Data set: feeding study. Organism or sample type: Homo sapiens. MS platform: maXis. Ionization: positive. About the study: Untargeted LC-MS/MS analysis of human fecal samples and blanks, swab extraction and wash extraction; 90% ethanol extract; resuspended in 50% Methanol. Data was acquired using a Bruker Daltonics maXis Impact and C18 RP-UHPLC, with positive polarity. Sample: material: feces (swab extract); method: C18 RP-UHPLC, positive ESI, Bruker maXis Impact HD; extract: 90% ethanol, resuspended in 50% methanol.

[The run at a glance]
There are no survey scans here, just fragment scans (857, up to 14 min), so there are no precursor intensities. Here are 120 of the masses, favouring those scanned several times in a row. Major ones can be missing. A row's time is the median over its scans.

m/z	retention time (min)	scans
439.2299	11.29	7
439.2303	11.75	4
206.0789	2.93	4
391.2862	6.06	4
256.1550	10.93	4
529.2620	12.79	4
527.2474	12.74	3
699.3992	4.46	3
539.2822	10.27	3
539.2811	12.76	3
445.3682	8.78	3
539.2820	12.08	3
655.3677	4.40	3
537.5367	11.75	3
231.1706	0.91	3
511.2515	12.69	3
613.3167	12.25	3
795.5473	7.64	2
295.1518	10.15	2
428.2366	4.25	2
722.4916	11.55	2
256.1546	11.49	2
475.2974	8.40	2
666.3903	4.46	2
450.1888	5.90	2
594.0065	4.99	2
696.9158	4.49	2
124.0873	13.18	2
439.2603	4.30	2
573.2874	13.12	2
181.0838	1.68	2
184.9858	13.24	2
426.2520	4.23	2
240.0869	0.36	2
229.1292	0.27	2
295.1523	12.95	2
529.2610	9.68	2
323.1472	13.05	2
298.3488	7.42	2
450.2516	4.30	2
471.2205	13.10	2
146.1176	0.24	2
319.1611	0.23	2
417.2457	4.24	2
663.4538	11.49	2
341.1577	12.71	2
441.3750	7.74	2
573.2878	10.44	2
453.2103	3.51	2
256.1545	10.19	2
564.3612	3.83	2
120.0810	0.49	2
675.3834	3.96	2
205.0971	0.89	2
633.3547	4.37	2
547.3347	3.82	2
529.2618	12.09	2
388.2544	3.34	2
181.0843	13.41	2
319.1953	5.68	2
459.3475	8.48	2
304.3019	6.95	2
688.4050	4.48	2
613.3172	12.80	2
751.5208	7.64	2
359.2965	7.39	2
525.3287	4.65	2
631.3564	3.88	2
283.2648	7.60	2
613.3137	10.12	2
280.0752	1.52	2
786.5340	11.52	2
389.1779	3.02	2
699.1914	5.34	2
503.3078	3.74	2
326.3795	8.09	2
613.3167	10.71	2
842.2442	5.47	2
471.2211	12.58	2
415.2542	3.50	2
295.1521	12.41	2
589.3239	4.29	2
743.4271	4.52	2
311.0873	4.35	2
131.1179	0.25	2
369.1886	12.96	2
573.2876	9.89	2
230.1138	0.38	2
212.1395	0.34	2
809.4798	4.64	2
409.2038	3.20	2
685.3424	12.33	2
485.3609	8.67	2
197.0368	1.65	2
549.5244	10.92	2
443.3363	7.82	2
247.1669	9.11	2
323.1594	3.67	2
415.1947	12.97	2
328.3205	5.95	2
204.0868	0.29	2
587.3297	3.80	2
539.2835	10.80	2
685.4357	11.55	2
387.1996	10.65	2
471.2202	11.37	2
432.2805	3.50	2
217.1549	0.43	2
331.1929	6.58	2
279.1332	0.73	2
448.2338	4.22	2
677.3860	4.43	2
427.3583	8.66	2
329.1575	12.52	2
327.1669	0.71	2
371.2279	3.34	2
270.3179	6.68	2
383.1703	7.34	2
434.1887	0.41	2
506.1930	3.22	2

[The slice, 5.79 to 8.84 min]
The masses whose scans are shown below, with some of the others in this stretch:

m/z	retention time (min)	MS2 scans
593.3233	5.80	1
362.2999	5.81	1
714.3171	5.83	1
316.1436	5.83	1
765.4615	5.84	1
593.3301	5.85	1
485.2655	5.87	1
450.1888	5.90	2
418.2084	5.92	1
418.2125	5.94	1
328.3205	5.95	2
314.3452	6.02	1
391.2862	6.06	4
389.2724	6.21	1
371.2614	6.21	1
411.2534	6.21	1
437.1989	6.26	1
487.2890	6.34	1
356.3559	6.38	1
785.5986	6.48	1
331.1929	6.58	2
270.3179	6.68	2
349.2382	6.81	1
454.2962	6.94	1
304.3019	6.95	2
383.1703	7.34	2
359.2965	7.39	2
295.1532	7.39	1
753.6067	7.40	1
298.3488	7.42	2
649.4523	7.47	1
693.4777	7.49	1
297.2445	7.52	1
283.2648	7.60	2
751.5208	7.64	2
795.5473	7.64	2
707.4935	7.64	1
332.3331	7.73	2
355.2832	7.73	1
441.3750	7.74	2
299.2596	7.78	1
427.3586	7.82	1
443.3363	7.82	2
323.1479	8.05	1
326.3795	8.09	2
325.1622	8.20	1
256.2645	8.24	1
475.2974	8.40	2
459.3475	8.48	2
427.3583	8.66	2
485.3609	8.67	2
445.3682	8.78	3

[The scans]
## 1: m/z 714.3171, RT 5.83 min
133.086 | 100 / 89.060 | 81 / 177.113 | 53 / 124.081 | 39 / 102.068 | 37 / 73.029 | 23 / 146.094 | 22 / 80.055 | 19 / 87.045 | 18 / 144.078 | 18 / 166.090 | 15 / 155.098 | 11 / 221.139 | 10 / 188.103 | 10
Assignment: By mass alone: 89.060 C4H9O2+, 87.045 C4H7O2+, 73.029 C3H5O2+. Formula: undetermined. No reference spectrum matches.

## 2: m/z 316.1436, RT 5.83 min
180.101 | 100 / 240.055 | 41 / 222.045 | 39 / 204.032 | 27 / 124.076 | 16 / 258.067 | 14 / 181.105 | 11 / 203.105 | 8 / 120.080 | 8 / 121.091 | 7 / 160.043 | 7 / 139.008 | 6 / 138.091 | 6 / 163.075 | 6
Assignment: Reads as calcium adduct ion (CaC13H26NO5+). Estimated probability 0.51.

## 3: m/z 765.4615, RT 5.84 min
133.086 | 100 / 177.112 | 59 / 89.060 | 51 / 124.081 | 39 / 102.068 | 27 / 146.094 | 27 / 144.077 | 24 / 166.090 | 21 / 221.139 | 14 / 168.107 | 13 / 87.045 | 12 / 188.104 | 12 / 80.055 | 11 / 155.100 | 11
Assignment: By mass alone: 89.060 C4H9O2+, 87.045 C4H7O2+. Formula: undetermined. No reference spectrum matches.

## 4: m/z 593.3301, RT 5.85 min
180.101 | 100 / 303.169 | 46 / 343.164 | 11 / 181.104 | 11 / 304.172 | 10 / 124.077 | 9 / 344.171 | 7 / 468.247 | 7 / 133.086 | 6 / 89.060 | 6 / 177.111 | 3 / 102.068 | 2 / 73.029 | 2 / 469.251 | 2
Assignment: Ion C33H45N4O6+, likely [M+H]+ of C33H44N4O6; structure open. A better scan would help confirm this. Estimated probability 0.77.
Peak formulas, by exact mass:
124.077: C7H10NO+
468.247: C27H34NO6+ loss of C6H11N3
Ranked candidates for C33H44N4O6 [M+H]+:
Urobilinogen, CCC1=C(C)C(Cc2[nH]c(Cc3[nH]c(CC4NC(=O)C(C)=C4CC)c(C)c3CCC(=O)O)c(CCC(=O)O)c2C)NC1=O 0.41
CCC1=C(C)C(Cc2[nH]c(Cc3[nH]c(CC4NC(=O)C(CC)=C4C)c(C)c3CCC(=O)O)c(CCC(=O)O)c2C)NC1=O 0.05
something else 0.54

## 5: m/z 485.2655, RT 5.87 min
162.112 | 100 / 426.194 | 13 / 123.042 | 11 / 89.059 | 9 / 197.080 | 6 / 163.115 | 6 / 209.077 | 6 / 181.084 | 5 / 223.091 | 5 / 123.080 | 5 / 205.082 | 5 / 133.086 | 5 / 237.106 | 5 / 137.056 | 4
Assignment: Mass differences fit C3H9N to 426.194. By mass alone: 89.059 C4H9O2+. Formula: undetermined. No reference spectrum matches.

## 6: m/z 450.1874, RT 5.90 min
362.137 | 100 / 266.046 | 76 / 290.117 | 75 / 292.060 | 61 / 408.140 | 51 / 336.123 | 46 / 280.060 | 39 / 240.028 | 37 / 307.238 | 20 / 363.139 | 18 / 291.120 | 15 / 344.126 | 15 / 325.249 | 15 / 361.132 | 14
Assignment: Mass differences fit C3H6 to 408.140. Formula candidates: C21H28N3O8+ 0.10. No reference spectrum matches.

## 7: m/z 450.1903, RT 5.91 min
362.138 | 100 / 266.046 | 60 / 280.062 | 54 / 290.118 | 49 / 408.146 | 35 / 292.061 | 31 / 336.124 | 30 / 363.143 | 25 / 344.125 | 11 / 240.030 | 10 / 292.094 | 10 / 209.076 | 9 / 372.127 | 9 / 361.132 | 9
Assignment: Best ion formula, uncertain: C23H32NO6S+. A better scan would help confirm this. Estimated probability 0.69.
Peak formulas, by exact mass:
336.124: C20H18NO4+
361.132: C23H21O2S+
372.127: C20H22NO4S+
408.146: C20H26NO6S+ loss of C3H6

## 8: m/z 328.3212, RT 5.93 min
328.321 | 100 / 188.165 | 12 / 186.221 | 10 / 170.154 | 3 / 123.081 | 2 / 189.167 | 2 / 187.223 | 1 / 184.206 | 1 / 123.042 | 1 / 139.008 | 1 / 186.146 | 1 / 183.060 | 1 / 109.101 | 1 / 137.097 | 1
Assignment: Ion C20H42NO2+, likely [M]+ of C20H42NO2; structure open. Estimated probability 0.85.
Peak formulas, by exact mass:
109.101: C8H13+
123.081: C8H11O+
137.097: C9H13O+
170.154: C10H20NO+ loss of C10H22O
184.206: C12H26N+ loss of C8H16O2
186.221: C12H28N+ loss of C8H14O2
188.165: C10H22NO2+ loss of C10H20
328.321: C20H42NO2+ (precursor)
Ranked candidates for C20H41NO2 [M]+:
8-[decyl(dimethyl)azaniumyl]octanoate, CCCCCCCCCC[N+](C)(C)CCCCCCCC(=O)[O-] 0.18
something else 0.82

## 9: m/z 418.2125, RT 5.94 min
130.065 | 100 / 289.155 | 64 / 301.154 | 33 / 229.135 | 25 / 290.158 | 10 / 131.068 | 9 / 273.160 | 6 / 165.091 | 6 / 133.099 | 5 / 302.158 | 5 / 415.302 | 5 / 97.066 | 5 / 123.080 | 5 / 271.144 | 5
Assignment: Ion C25H28N3O3+, likely [M+H]+ of C25H27N3O3; structure open. Estimated probability 0.86.
Peak formulas, by exact mass:
97.066: C6H9O+
123.080: C8H11O+
130.065: C9H8N+
133.099: C5H13N2O2+
229.135: C14H17N2O+ loss of C11H11NO2
271.144: C16H19N2O2+ loss of C9H9NO
273.160: C16H21N2O2+ loss of C9H7NO
289.155: C16H21N2O3+ loss of C9H7N
301.154: C17H21N2O3+ loss of C8H7N

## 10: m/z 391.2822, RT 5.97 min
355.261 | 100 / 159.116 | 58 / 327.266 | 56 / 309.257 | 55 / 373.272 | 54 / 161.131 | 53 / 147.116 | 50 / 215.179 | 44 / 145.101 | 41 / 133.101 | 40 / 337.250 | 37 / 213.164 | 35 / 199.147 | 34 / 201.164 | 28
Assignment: Composition C24H39O4+; not identified further. Estimated probability 1.00. Likely class: Steroids and steroid derivatives.
Peak formulas, by exact mass:
133.101: C10H13+
145.101: C11H13+
147.116: C11H15+
201.164: C15H21+ loss of C9H18O4
213.164: C16H21+ loss of C8H18O4
215.179: C16H23+ loss of C8H16O4
309.257: C23H33+
373.272: C24H37O3+ loss of H2O

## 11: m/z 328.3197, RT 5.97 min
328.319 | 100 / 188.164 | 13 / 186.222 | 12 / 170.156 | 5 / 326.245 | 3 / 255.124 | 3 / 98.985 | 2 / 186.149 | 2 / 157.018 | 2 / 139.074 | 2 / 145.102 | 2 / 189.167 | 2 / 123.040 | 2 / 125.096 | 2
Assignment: Best ion formula, uncertain: C20H42NO2+. Estimated probability 0.66.
Peak formulas, by exact mass:
125.096: C8H13O+
170.156: C10H20NO+ loss of C10H22O
186.149: C10H20NO2+ loss of C10H22
186.222: C12H28N+ loss of C8H14O2
188.164: C10H22NO2+ loss of C10H20
328.319: C20H42NO2+ (precursor)

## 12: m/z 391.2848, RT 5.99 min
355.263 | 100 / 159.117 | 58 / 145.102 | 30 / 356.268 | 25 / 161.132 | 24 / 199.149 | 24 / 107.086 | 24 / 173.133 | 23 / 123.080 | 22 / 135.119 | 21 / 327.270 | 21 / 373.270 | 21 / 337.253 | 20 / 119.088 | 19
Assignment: Ion C24H39O4+, likely [M+H]+ of C24H38O4; structure open. Estimated probability 0.77. Likely class: Steroids and steroid derivatives.
Peak formulas, by exact mass:
107.086: C8H11+
119.088: C9H11+
123.080: C8H11O+
135.119: C10H15+
145.102: C11H13+
159.117: C12H15+
161.132: C12H17+
173.133: C13H17+
199.149: C15H19+ loss of C9H20O4
327.270: C23H35O+ loss of CH2O2 + H2O
337.253: C24H33O+ loss of 3 H2O
355.263: C24H35O2+ loss of 2 H2O
Ranked candidates for C24H38O4 [M+H]+:
3beta,6beta-Dihydroxychol-4-en-24-oic Acid, CC(CCC(=O)O)C1CCC2C3CC(O)C4=CC(O)CCC4(C)C3CCC12C 0.06
3beta,7beta-Dihydroxychol-5-en-24-oic Acid, CC(CCC(=O)O)C1CCC2C3C(O)C=C4CC(O)CCC4(C)C3CCC12C 0.06
something else 0.88

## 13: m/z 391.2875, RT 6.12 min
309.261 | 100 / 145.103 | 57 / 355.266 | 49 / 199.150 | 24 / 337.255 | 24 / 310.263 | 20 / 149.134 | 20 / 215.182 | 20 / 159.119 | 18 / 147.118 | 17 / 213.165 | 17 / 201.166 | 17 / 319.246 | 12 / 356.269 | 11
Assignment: Neutral formula C24H38O4 ([M+H]+); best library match 12-Ketolithocholic acid, SMILES OC(=O)CCC(C)C1CCC2C3CCC4CC(O)CCC4(C)C3CC(=O)C12C. Belongs to Steroids and steroid derivatives.
Peak formulas, by exact mass:
145.103: C11H13+
147.118: C11H15+
149.134: C11H17+
159.119: C12H15+
199.150: C15H19+ loss of C9H20O4
201.166: C15H21+ loss of C9H18O4
213.165: C16H21+ loss of C8H18O4
215.182: C16H23+ loss of C8H16O4
309.261: C23H33+
319.246: C24H31+
337.255: C24H33O+ loss of 3 H2O
355.266: C24H35O2+ loss of 2 H2O

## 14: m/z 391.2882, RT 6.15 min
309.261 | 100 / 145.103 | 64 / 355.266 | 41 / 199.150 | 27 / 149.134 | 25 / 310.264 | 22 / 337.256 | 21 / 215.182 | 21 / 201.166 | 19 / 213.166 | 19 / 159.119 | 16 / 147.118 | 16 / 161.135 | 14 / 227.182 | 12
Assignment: Tentatively 12-Ketolithocholic acid, CC(CCC(=O)O)C1CCC2C3CCC4CC(O)CCC4(C)C3CC(=O)C12C (C24H38O4, [M+H]+). Estimated probability 0.56. Likely class: Steroids and steroid derivatives.
Peak formulas, by exact mass:
145.103: C11H13+
147.118: C11H15+
149.134: C11H17+
159.119: C12H15+
161.135: C12H17+
199.150: C15H19+ loss of C9H20O4
201.166: C15H21+ loss of C9H18O4
213.166: C16H21+ loss of C8H18O4
215.182: C16H23+ loss of C8H16O4
227.182: C17H23+ loss of C7H16O4
309.261: C23H33+
337.256: C24H33O+ loss of 3 H2O
355.266: C24H35O2+ loss of 2 H2O
Ranked candidates for C24H38O4 [M+H]+:
12-Ketolithocholic acid, CC(CCC(=O)O)C1CCC2C3CCC4CC(O)CCC4(C)C3CC(=O)C12C 0.56
CC(CC(O)C(=O)O)C1CCC2C3CCC4CCCCC4(C)C3CC(=O)C12C 0.05
7beta-Hydroxy-12-oxo-5beta-cholan-24-oic Acid, CC(CCC(=O)O)C1CCC2C3C(O)CC4CCCCC4(C)C3CC(=O)C12C 0.04
something else 0.35

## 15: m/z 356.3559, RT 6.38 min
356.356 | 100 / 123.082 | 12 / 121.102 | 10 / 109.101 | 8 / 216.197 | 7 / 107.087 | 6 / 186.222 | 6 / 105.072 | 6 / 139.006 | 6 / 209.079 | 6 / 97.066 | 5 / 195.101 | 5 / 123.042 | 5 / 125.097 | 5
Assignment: By mass alone: 121.102 C9H13+, 107.087 C8H11+. Formula candidates: C22H46NO2+ 0.25. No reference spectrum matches.

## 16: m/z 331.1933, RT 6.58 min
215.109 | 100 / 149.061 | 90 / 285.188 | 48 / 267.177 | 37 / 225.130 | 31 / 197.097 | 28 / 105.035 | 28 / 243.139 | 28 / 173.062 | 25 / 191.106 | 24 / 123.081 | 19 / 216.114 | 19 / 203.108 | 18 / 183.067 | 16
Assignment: Tentatively Carnosol, CC(C)c1cc2c(c(O)c1O)C13CCCC(C)(C)C1CC2OC3=O or a related isomer (C20H26O4, [M+H]+). Estimated probability 0.56.
Peak formulas, by exact mass:
105.035: C7H5O+
123.081: C8H11O+
149.061: C9H9O2+ loss of C11H18O2
173.062: C11H9O2+ loss of C9H18O2
183.067: C9H11O4+ loss of C11H16
191.106: C12H15O2+ loss of C8H12O2
197.097: C14H13O+ loss of C6H14O3
203.108: C13H15O2+ loss of C7H12O2
215.109: C14H15O2+ loss of C6H12O2
225.130: C16H17O+ loss of C4H10O3
243.139: C16H19O2+ loss of C4H8O2
267.177: C19H23O+ loss of CH2O2 + H2O
285.188: C19H25O2+ loss of CH2O2
Ranked candidates for C20H26O4 [M+H]+:
Carnosol, CC(C)c1cc2c(c(O)c1O)C13CCCC(C)(C)C1CC2OC3=O 0.35
CC(C)c1cc(O)c2c(c1O)C1CC3C(C)(C)CCCC23C(=O)O1 0.07
CC(C)c1cc2c(c(O)c1O)C1C3CCC(C)(C)C1CC2OC3=O 0.06
CC(C)c1cc2c(c(O)c1O)C13CCCC(C)(COC1=O)C3CC2 0.05
CC(C)C1=CC(=O)C2=C(CCC3C(C)(C)CCCC23C(=O)O)C1=O 0.04
something else 0.43

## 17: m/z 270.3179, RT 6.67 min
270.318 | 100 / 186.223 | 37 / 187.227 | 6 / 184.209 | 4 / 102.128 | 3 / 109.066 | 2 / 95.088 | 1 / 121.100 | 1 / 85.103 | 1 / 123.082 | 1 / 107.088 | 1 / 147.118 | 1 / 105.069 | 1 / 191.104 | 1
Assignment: Composition C18H40N+; not identified further. Estimated probability 1.00. Likely class: Organonitrogen compounds.
Peak formulas, by exact mass:
102.128: C6H16N+ loss of C12H24
184.209: C12H26N+ loss of C6H14
186.223: C12H28N+ loss of C6H12
270.318: C18H40N+ (precursor)

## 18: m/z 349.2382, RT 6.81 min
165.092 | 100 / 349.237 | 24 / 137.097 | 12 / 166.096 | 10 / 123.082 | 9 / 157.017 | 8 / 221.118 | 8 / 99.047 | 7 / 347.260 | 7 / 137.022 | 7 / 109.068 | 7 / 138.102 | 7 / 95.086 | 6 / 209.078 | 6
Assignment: Ion C21H33O4+, likely [M+H]+ of C21H32O4; structure open. Estimated probability 0.75.
Peak formulas, by exact mass:
95.086: C7H11+
123.082: C8H11O+
137.097: C9H13O+
165.092: C10H13O2+ loss of C11H20O2
221.118: C13H17O3+ loss of C8H16O
349.237: C21H33O4+ (precursor)
Ranked candidates for C21H32O4 [M+H]+:
7'-Carboxy-alpha-chromanol, Cc1c(C)c2c(c(C)c1O)CCC(C)(CCCC(C)CCC(=O)O)O2 0.39
something else 0.61

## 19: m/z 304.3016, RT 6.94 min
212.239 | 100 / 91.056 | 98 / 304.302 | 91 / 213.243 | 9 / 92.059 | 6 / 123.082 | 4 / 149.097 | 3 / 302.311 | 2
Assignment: Likely Benzododecinium, CCCCCCCCCCCC[N+](C)(C)Cc1ccccc1 or a close isomer (C21H38N, [M]+). Estimated probability 0.86. Likely class: Benzene and substituted derivatives.
Peak formulas, by exact mass:
91.056: C7H7+
212.239: C14H30N+ loss of C7H8
304.302: C21H38N+ (precursor)

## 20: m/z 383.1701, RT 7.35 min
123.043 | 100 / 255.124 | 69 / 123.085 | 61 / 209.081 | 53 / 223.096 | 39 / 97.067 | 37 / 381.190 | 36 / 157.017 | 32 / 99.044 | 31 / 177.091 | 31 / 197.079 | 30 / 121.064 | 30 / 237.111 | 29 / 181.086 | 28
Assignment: Best ion formula, uncertain: C19H27O8+. A better scan would help confirm this. Estimated probability 0.78.
Peak formulas, by exact mass:
97.067: C6H9O+
99.044: C5H7O2+
121.064: C8H9O+
177.091: C11H13O2+
181.086: C10H13O3+
209.081: C11H13O4+ loss of C8H14O4
223.096: C12H15O4+ loss of C7H12O4
237.111: C13H17O4+ loss of C6H10O4
255.124: C13H19O5+ loss of C6H8O3

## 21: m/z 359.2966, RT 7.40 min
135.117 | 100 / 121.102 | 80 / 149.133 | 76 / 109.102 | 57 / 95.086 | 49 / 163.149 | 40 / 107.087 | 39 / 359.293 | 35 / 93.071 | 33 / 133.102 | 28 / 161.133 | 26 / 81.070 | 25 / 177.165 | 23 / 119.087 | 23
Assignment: Composition C24H39O2+; not identified further. Estimated probability 1.00.
Peak formulas, by exact mass:
81.070: C6H9+
93.071: C7H9+
95.086: C7H11+
107.087: C8H11+
109.102: C8H13+
119.087: C9H11+
121.102: C9H13+
133.102: C10H13+
135.117: C10H15+
149.133: C11H17+
161.133: C12H17+ loss of C12H22O2
163.149: C12H19+ loss of C12H20O2
177.165: C13H21+ loss of C11H18O2
359.293: C24H39O2+ (precursor)

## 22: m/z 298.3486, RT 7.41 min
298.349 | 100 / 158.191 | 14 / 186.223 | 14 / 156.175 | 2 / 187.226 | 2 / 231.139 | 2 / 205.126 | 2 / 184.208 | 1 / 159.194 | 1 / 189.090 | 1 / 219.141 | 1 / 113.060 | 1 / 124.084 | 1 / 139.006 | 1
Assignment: Composition C20H44N+; not identified further. A better scan would help confirm this. Estimated probability 0.90.
Peak formulas, by exact mass:
156.175: C10H22N+ loss of C10H22
158.191: C10H24N+ loss of C10H20
184.208: C12H26N+ loss of C8H18
186.223: C12H28N+ loss of C8H16
298.349: C20H44N+ (precursor)

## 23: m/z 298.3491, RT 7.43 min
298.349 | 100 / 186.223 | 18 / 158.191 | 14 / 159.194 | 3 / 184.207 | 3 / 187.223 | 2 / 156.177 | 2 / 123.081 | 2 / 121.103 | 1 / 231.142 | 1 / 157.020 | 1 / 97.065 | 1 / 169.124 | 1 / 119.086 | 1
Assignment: Composition C20H44N+; not identified further. Estimated probability 1.00. Likely class: Organonitrogen compounds.
Peak formulas, by exact mass:
156.177: C10H22N+ loss of C10H22
158.191: C10H24N+ loss of C10H20
184.207: C12H26N+ loss of C8H18
186.223: C12H28N+ loss of C8H16
298.349: C20H44N+ (precursor)

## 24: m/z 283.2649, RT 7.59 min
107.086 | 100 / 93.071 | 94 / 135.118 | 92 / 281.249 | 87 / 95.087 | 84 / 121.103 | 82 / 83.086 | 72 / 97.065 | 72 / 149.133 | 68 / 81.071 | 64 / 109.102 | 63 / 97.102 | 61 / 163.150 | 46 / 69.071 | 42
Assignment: Composition C18H35O2+; not identified further. Estimated probability 1.00. Likely class: Fatty Acyls.
Peak formulas, by exact mass:
69.071: C5H9+
81.071: C6H9+
83.086: C6H11+
93.071: C7H9+
95.087: C7H11+ loss of C11H24O2
97.065: C6H9O+ loss of C12H26O
97.102: C7H13+ loss of C11H22O2
107.086: C8H11+
109.102: C8H13+ loss of C10H22O2
121.103: C9H13+
135.118: C10H15+
149.133: C11H17+

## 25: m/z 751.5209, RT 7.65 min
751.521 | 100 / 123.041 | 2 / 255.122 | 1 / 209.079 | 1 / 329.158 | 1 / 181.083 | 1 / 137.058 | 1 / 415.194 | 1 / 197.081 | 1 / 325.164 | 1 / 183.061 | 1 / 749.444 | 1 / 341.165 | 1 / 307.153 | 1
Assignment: Best ion formula, uncertain: C37H76NaO13+. This ion alone may not settle the call. Estimated probability 0.59.
Peak formulas, by exact mass:
341.165: C17H25O7+
751.521: C37H76NaO13+ (precursor)

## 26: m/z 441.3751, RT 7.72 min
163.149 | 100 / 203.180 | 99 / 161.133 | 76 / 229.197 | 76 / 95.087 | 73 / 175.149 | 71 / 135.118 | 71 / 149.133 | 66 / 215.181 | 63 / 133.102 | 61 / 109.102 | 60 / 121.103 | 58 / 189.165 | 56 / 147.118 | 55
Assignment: [M+H]+ of Soyaspongenol C (C30H48O2); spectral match. CC1(C)C=CC2(C)CCC3(C)C(=CCC4C5(C)CCC(O)C(C)(CO)C5CCC43C)C2C1.
Peak formulas, by exact mass:
95.087: C7H11+
109.102: C8H13+
121.103: C9H13+
133.102: C10H13+
135.118: C10H15+
147.118: C11H15+
149.133: C11H17+
161.133: C12H17+
163.149: C12H19+
175.149: C13H19+
189.165: C14H21+
203.180: C15H23+
215.181: C16H23+
229.197: C17H25+

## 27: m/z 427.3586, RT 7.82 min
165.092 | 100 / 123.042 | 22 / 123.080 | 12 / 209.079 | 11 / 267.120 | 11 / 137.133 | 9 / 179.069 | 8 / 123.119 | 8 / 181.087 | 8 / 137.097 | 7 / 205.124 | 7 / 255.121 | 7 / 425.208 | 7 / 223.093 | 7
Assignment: Composition C29H47O2+; not identified further. Estimated probability 0.92.
Peak formulas, by exact mass:
123.080: C8H11O+
123.119: C9H15+
137.097: C9H13O+
137.133: C10H17+
165.092: C10H13O2+
205.124: C13H17O2+
Ranked candidates for C29H46O2 [M+H]+:
CC(C)=CCCC(C)=CCCC(C)CCCC1(C)CCc2c(C)c(O)c(C)c(C)c2O1 0.42
CC(C)=CCCC(C)=CCCC(C)=CCCC(C)CCc1c(C)c(O)c(C)c(C)c1O 0.10
something else 0.48

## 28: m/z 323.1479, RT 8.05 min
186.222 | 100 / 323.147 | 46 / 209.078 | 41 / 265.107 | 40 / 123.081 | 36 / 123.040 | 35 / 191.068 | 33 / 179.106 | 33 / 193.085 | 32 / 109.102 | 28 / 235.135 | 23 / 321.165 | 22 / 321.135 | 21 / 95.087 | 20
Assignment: By mass alone: 95.087 C7H11+. Formula: undetermined. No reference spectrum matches.

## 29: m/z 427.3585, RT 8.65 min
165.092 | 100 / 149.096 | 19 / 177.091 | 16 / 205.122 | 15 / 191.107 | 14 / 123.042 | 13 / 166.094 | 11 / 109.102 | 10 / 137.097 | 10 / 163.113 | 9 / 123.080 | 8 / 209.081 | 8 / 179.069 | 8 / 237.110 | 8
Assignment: Composition C29H47O2+; not identified further. Estimated probability 0.94. Likely class: Prenol lipids.
Peak formulas, by exact mass:
109.102: C8H13+
123.080: C8H11O+
137.097: C9H13O+
149.096: C10H13O+
163.113: C11H15O+
165.092: C10H13O2+
177.091: C11H13O2+
191.107: C12H15O2+
205.122: C13H17O2+
Ranked candidates for C29H46O2 [M+H]+:
CC(C)=CCCC(C)=CCCC(C)CCCC1(C)CCc2c(C)c(O)c(C)c(C)c2O1 0.40
something else 0.60

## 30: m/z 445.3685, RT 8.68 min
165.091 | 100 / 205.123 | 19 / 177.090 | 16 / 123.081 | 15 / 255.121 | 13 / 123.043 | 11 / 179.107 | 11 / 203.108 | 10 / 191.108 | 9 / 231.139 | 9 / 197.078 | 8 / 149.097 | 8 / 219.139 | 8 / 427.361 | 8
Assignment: Composition C29H49O3+; not identified further. Estimated probability 1.00. Likely class: Prenol lipids.
Peak formulas, by exact mass:
123.081: C8H11O+
149.097: C10H13O+
165.091: C10H13O2+
177.090: C11H13O2+
179.107: C11H15O2+
191.108: C12H15O2+
203.108: C13H15O2+
205.123: C13H17O2+
219.139: C14H19O2+
231.139: C15H19O2+
427.361: C29H47O2+ loss of H2O
Ranked candidates for C29H48O3 [M+H]+:
Cc1c(C)c2c(c(C)c1O)CC(=O)C(C)(CCCC(C)CCCC(C)CCCC(C)C)O2 0.07
Cc1c(C)c2c(c(C)c1O)CCC(C)(CCCC(C)CCCC(C)CCCC(C)C=O)O2 (in silico) 0.05
something else 0.88

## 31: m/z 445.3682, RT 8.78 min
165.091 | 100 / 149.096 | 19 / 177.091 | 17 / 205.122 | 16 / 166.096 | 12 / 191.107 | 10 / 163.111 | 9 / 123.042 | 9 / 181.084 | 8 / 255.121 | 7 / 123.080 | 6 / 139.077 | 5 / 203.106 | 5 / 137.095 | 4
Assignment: Composition C29H49O3+; not identified further. Estimated probability 1.00. Likely class: Prenol lipids.
Peak formulas, by exact mass:
123.080: C8H11O+
137.095: C9H13O+
139.077: C8H11O2+
149.096: C10H13O+
163.111: C11H15O+
165.091: C10H13O2+
177.091: C11H13O2+
191.107: C12H15O2+
203.106: C13H15O2+
205.122: C13H17O2+
Ranked candidates for C29H48O3 [M+H]+:
Cc1c(C)c2c(c(C)c1O)CC(=O)C(C)(CCCC(C)CCCC(C)CCCC(C)C)O2 0.09
Cc1c(C)c2c(c(C)c1O)CCC(C)(CCCC(C)CCCC(C)CCCC1(C)CO1)O2 (in silico) 0.07
Cc1c(C)c2c(c(C)c1O)CCC(C)(CCCC(C)CCCC(C)CCC1OC1(C)C)O2 (in silico) 0.03
something else 0.81

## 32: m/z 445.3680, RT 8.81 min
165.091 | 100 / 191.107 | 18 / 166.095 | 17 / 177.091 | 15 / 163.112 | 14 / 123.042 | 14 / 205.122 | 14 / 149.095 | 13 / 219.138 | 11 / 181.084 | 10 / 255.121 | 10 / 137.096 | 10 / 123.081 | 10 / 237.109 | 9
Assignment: Composition C29H49O3+; not identified further. Estimated probability 1.00. Likely class: Prenol lipids.
Peak formulas, by exact mass:
123.081: C8H11O+
137.096: C9H13O+
163.112: C11H15O+
165.091: C10H13O2+
177.091: C11H13O2+
191.107: C12H15O2+
205.122: C13H17O2+
219.138: C14H19O2+

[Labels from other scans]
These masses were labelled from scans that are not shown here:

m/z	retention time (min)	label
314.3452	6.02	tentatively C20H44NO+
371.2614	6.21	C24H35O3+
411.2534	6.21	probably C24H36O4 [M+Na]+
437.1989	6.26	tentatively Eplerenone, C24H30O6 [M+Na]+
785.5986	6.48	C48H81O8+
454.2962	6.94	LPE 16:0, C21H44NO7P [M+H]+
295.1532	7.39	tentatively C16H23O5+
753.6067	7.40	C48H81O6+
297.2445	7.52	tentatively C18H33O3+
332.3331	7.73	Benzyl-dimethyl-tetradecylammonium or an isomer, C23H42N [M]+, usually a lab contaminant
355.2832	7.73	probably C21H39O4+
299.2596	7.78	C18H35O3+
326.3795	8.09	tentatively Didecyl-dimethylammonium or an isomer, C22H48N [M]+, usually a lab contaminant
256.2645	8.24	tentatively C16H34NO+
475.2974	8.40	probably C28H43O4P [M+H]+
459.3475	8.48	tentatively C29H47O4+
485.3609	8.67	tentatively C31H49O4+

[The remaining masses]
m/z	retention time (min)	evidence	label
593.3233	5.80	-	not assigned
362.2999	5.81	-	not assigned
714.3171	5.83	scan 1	not assigned
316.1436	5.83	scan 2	probably a calcium adduct ion
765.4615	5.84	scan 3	not assigned
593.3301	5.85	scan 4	probably C33H44N4O6 [M+H]+
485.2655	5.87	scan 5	not assigned
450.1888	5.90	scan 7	tentatively C23H32NO6S+
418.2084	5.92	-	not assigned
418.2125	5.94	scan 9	probably C25H27N3O3 [M+H]+
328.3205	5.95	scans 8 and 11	probably C20H42NO2 [M]+
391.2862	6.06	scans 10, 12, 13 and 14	putatively 12-Ketolithocholic acid, C24H38O4 [M+H]+
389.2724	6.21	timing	probably [M+H]+ of the molecule that gives 411.2534 (C24H36O4)
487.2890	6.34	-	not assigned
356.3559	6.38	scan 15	not assigned
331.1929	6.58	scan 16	tentatively Carnosol or an isomer, C20H26O4 [M+H]+
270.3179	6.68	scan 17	C18H40N+
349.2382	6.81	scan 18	probably C21H32O4 [M+H]+
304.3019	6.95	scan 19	likely Benzododecinium or an isomer, C21H38N [M]+, usually a lab contaminant
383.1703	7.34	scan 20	tentatively C19H27O8+
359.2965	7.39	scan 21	C24H39O2+
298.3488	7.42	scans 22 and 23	probably C20H44N+
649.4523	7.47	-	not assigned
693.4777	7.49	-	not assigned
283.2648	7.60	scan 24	C18H35O2+
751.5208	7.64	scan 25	tentatively C37H76NaO13+
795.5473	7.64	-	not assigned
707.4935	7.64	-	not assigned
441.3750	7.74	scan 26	putatively Soyaspongenol C, C30H48O2 [M+H]+
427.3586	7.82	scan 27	C29H47O2+
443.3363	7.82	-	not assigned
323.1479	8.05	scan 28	not assigned
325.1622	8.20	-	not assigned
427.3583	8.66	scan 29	C29H47O2+
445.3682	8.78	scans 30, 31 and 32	C29H49O3+

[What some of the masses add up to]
- At 6.21 min, 2 masses probably come from one molecule, C24H36O4: 411.2534 [M+Na]+ and 389.2724 [M+H]+.